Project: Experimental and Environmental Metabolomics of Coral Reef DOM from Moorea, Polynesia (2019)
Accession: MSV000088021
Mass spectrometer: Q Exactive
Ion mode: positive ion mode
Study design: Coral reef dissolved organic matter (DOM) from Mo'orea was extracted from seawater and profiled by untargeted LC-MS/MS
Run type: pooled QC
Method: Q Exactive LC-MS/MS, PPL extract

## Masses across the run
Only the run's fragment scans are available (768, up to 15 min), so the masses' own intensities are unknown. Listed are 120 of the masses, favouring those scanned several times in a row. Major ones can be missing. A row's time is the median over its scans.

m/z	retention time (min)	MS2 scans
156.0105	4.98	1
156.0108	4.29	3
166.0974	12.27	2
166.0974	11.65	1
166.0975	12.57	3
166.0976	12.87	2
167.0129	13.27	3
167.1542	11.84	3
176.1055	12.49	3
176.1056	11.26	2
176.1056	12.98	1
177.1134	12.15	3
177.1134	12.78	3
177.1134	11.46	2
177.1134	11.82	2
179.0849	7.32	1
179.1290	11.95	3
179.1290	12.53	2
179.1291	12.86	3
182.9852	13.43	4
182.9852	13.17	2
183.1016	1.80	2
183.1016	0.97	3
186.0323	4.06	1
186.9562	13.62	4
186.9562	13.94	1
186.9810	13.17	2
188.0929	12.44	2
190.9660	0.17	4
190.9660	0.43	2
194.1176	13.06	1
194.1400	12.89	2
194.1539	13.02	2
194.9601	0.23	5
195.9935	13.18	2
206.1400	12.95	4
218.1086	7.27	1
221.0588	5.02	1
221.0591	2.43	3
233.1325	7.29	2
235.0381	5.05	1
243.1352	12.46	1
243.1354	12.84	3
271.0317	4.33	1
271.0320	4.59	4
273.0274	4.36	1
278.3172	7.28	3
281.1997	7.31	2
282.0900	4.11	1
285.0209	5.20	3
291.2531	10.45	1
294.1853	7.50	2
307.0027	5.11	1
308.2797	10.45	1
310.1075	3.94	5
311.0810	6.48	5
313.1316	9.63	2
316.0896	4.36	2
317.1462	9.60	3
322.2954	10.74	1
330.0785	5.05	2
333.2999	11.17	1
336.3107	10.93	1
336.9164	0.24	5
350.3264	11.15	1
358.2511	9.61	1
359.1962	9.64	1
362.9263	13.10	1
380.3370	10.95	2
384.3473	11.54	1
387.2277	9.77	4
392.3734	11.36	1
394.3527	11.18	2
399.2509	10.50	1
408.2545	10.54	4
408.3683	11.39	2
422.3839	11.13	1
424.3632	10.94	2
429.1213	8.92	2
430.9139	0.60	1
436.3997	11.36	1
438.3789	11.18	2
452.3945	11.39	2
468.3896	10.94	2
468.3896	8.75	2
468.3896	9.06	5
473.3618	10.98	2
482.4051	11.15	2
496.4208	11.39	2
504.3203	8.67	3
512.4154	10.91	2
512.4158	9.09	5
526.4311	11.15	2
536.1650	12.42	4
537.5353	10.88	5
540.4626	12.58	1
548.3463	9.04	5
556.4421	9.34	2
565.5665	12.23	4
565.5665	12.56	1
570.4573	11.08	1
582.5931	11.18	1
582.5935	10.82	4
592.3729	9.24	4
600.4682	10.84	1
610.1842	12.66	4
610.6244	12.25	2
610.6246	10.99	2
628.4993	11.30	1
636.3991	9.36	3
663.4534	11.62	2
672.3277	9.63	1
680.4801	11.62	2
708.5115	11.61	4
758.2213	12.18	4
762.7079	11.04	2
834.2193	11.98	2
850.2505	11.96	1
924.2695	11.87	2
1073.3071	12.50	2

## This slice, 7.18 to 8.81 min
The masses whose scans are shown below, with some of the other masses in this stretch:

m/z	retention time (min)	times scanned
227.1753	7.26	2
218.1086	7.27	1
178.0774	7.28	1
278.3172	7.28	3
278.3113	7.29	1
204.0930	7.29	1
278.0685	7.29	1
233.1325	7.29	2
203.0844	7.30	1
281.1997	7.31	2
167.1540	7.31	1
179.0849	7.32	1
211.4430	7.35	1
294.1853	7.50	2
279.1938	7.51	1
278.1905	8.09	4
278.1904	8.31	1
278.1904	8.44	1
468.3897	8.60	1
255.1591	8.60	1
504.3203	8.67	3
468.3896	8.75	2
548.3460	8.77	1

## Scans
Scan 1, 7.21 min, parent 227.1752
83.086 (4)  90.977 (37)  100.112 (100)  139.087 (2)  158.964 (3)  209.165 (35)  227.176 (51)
[M+H]+ of C12H22N2O2; best candidate, uncertain: 1,8-diazacyclotetradecane-2,7-dione, O=C1CCCCC(=O)NCCCCCCN1.
Fragment ions: 100.112: C6H14N+; 209.165: C12H21N2O+; 227.176: precursor
Chance of each structure for C12H22N2O2 [M+H]+: 64% 1,8-diazacyclotetradecane-2,7-dione, O=C1CCCCC(=O)NCCCCCCN1; 36% none of these

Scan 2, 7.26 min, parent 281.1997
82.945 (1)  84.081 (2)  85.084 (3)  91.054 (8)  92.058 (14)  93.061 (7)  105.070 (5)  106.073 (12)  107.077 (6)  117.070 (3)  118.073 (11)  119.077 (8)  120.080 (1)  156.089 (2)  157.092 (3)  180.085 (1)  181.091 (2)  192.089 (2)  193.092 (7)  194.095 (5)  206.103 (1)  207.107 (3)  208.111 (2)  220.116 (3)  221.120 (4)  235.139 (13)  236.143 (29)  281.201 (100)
Losses from the precursor: C2H7N to 236.143. Low-mass fragments fit 117.070 C9H9+, 105.070 C8H9+, 91.054 C7H7+, 84.081 C5H10N+. Possible markers: 91.054 (benzyl or tropylium).

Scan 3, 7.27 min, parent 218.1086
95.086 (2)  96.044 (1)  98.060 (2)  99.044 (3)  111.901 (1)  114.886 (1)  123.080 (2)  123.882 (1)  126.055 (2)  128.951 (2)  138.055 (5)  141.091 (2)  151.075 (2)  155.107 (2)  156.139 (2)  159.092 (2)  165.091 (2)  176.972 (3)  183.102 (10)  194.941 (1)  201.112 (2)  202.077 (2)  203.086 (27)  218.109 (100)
Low-mass fragments fit 156.139 C9H18NO+, 155.107 C9H15O2+.

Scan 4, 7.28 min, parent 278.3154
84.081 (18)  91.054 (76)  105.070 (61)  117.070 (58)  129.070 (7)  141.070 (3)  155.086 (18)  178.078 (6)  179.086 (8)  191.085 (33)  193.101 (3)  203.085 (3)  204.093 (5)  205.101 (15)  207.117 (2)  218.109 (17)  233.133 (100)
Unassigned.

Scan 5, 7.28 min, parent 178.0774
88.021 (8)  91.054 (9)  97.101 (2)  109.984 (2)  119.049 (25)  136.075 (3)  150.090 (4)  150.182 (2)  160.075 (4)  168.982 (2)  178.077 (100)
Not annotated.

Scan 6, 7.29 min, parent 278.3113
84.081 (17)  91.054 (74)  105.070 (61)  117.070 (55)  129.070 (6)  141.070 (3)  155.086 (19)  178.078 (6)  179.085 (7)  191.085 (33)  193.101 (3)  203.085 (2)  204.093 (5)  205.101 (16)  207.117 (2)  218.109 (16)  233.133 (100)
Unassigned.

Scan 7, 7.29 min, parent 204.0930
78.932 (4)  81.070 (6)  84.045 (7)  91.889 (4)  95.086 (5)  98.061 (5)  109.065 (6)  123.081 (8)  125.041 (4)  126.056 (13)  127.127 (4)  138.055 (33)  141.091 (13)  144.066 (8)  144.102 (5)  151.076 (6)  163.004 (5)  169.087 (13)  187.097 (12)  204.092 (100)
Low-mass fragments fit 144.102 C7H14NO2+, 141.091 C8H13O2+.

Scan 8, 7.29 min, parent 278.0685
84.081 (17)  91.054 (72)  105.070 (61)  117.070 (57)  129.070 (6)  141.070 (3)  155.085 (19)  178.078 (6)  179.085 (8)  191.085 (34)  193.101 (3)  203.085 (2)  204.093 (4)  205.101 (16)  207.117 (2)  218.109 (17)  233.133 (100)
Low-mass fragments fit 129.070 C10H9+, 117.070 C9H9+, 105.070 C8H9+, 91.054 C7H7+, 84.081 C5H10N+. Possible markers: 91.054 (benzyl or tropylium), 84.081 (lysine or pipecolate immonium).

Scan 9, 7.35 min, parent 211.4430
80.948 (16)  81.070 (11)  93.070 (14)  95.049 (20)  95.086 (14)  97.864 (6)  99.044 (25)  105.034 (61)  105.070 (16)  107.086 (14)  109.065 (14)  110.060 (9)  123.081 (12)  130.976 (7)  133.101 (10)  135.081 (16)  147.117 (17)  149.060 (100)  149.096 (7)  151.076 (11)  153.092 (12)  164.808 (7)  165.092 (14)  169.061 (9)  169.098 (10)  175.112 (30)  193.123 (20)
No annotation.

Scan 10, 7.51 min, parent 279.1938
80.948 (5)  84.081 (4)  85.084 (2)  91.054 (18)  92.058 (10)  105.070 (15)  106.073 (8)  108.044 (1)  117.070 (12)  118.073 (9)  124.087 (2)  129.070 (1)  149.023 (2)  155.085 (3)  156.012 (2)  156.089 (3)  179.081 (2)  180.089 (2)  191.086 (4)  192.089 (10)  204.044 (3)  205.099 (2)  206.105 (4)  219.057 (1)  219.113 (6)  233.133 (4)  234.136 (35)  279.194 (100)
Composition C20H24N+; not identified further. What was isolated is the M+1 isotope of that ion.

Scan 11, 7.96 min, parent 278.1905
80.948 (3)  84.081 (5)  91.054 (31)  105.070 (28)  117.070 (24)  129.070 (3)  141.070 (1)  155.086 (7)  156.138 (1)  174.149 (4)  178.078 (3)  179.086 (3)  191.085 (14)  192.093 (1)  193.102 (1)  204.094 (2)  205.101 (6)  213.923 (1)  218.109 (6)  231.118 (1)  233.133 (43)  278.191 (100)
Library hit: Amitriptyline; C20H23N; [M+H]+; CN(C)CCC=C1c2ccccc2CCc2ccccc21.
Fragment ions: 84.081: C5H10N+; 91.054: C7H7+ benzyl/tropylium; 105.070: C8H9+; 117.070: C9H9+; 129.070: C10H9+; 141.070: C11H9+; 155.086: C12H11+; 179.086: C14H11+; 191.085: C15H11+; 193.102: C15H13+; 205.101: C16H13+ (*C=C1c2ccccc2CCc2ccccc21); 218.109: C17H14+•; 233.133: C18H17+; 278.191: precursor

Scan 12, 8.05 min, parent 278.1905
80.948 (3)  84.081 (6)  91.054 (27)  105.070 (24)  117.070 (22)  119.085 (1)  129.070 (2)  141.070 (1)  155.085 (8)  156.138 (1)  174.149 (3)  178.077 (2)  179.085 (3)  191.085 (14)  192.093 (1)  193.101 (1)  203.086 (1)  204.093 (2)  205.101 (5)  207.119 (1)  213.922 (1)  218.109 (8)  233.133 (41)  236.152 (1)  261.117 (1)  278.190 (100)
Level 2: Amitriptyline | C20H23N | [M+H]+ | C1Cc2ccccc2C(=CCCN(C)C)c2ccccc21 A positional isomer or stereoisomer could give the same spectrum.
Fragment ions: 84.081: C5H10N+; 91.054: C7H7+ benzyl/tropylium; 105.070: C8H9+; 117.070: C9H9+; 129.070: C10H9+; 141.070: C11H9+; 155.085: C12H11+; 179.085: C14H11+; 191.085: C15H11+; 193.101: C15H13+; 205.101: C16H13+ (*C=C1c2ccccc2CCc2ccccc21); 218.109: C17H14+•; 233.133: C18H17+; 278.190: precursor

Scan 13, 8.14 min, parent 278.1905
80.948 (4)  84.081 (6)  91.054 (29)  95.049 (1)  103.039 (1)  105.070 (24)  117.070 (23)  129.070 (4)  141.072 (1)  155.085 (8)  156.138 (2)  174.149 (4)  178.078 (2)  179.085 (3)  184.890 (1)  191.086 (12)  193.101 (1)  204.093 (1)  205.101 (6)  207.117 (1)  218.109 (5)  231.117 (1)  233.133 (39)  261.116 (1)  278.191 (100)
Putatively Amitriptyline (C20H23N, [M+H]+): CN(C)CCC=C1c2ccccc2CCc2ccccc21.
Fragment ions: 84.081: C5H10N+; 91.054: C7H7+ benzyl/tropylium; 105.070: C8H9+; 117.070: C9H9+; 129.070: C10H9+; 155.085: C12H11+; 179.085: C14H11+; 191.086: C15H11+; 193.101: C15H13+; 205.101: C16H13+ (*C=C1c2ccccc2CCc2ccccc21); 207.117: C16H15+ (*C=C1c2ccccc2CCc2ccccc21); 218.109: C17H14+•; 233.133: C18H17+; 278.191: precursor

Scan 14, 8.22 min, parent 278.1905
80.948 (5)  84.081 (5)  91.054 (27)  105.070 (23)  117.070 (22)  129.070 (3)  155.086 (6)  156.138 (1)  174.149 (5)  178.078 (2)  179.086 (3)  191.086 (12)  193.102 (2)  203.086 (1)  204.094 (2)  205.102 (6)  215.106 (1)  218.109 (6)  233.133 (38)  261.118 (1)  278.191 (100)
[M+H]+ of Amitriptyline (C20H23N); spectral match. CN(C)CCC=C1c2ccccc2CCc2ccccc21.
Fragment ions: 84.081: C5H10N+; 91.054: C7H7+ benzyl/tropylium; 105.070: C8H9+; 117.070: C9H9+; 129.070: C10H9+; 155.086: C12H11+; 179.086: C14H11+; 191.086: C15H11+; 193.102: C15H13+; 205.102: C16H13+ (*C=C1c2ccccc2CCc2ccccc21); 218.109: C17H14+•; 233.133: C18H17+; 278.191: precursor

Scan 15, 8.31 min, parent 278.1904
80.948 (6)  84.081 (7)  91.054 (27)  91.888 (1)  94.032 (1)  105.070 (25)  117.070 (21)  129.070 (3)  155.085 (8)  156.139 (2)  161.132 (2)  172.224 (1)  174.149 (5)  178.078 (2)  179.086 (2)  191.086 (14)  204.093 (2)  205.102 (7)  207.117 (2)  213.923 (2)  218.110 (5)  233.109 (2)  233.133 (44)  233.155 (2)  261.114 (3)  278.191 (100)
Composition C20H24N+; not identified further.
Fragment ions: 84.081: C5H10N+; 91.054: C7H7+; 105.070: C8H9+; 117.070: C9H9+; 129.070: C10H9+; 155.085: C12H11+; 161.132: C12H17+; 179.086: C14H11+; 191.086: C15H11+; 205.102: C16H13+; 218.110: C17H14+•; 233.133: C18H17+; 278.191: precursor

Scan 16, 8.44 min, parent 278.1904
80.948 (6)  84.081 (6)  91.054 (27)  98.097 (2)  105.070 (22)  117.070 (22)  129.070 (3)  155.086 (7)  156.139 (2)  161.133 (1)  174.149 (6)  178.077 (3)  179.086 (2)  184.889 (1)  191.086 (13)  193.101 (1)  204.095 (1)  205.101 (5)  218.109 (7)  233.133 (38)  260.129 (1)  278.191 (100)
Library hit: Amitriptyline; C20H23N; [M+H]+; CN(C)CCC=C1c2ccccc2CCc2ccccc21.
Fragment ions: 84.081: C5H10N+; 91.054: C7H7+ benzyl/tropylium; 105.070: C8H9+; 117.070: C9H9+; 129.070: C10H9+; 155.086: C12H11+; 179.086: C14H11+; 191.086: C15H11+; 193.101: C15H13+; 205.101: C16H13+ (*C=C1c2ccccc2CCc2ccccc21); 218.109: C17H14+•; 233.133: C18H17+; 278.191: precursor

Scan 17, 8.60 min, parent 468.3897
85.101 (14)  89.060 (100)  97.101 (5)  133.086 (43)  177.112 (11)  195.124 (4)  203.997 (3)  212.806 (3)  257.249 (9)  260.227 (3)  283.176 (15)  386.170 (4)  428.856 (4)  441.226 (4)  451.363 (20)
C24H54NO7+; most likely C24H50O7 as [M+NH4]+. No structure assigned. Likely class: Organooxygen compounds.
Fragment ions: 85.101: C6H13+; 97.101: C7H13+; 257.249: C16H33O2+; 283.176: C12H27O7+; 451.363: C24H51O7+
Chance of each structure for C24H50O7 [M+NH4]+: 38% Hexaethylene glycol monododecyl ether, CCCCCCCCCCCCOCCOCCOCCOCCOCCOCCO; 5% CCCCCCCCCCC(C)OCCOCCOCCOCCOCCOCCO (in silico); 57% none of these

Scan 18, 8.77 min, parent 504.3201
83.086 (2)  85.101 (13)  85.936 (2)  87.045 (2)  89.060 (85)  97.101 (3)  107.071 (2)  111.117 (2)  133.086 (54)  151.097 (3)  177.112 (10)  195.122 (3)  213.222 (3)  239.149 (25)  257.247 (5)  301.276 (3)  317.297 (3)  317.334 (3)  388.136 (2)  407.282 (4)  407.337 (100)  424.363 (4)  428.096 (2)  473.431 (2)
Likely C12-alkyl-5-ethoxy-sulfate, CCCCCCCCCCCCOCCOCCOCCOCCOCCOS(=O)(=O)O or a close isomer (C22H46O9S, [M+NH4]+).
Fragment ions: 85.101: C6H13+; 89.060: C4H9O2+; 133.086: C6H13O3+; 177.112: C8H17O4+; 239.149: C10H23O6+; 257.247: C16H33O2+; 407.282: C21H43O5S+; 407.337: C22H47O6+

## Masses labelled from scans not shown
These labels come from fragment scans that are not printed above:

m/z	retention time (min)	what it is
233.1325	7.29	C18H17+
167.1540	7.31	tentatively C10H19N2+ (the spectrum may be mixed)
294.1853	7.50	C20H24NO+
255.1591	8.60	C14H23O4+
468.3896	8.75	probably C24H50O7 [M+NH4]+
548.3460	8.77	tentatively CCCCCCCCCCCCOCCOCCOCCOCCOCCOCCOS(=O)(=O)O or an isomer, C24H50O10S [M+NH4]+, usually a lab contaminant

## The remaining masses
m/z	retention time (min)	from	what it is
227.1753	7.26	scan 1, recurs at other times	tentatively 1,8-diazacyclotetradecane-2,7-dione, C12H22N2O2 [M+H]+, usually a lab contaminant (perhaps background, or a peak's tail)
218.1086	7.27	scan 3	not assigned
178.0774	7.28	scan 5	not assigned
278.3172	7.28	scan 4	not assigned
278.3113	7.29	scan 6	not assigned
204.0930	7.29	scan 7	not assigned
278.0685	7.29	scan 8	not assigned
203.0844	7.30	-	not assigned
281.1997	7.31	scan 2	not assigned
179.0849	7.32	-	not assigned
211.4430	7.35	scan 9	not assigned
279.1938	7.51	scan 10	perhaps an isotope peak of C20H24N+
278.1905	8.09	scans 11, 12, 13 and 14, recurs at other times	putatively Amitriptyline, C20H23N [M+H]+ (perhaps background, or a peak's tail)
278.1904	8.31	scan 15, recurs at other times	C20H24N+ (perhaps background, or a peak's tail)
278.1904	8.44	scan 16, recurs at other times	putatively Amitriptyline, C20H23N [M+H]+ (perhaps background, or a peak's tail)
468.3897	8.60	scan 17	probably C24H50O7 [M+NH4]+
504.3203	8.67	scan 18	likely C12-alkyl-5-ethoxy-sulfate or an isomer, C22H46O9S [M+NH4]+, usually a lab contaminant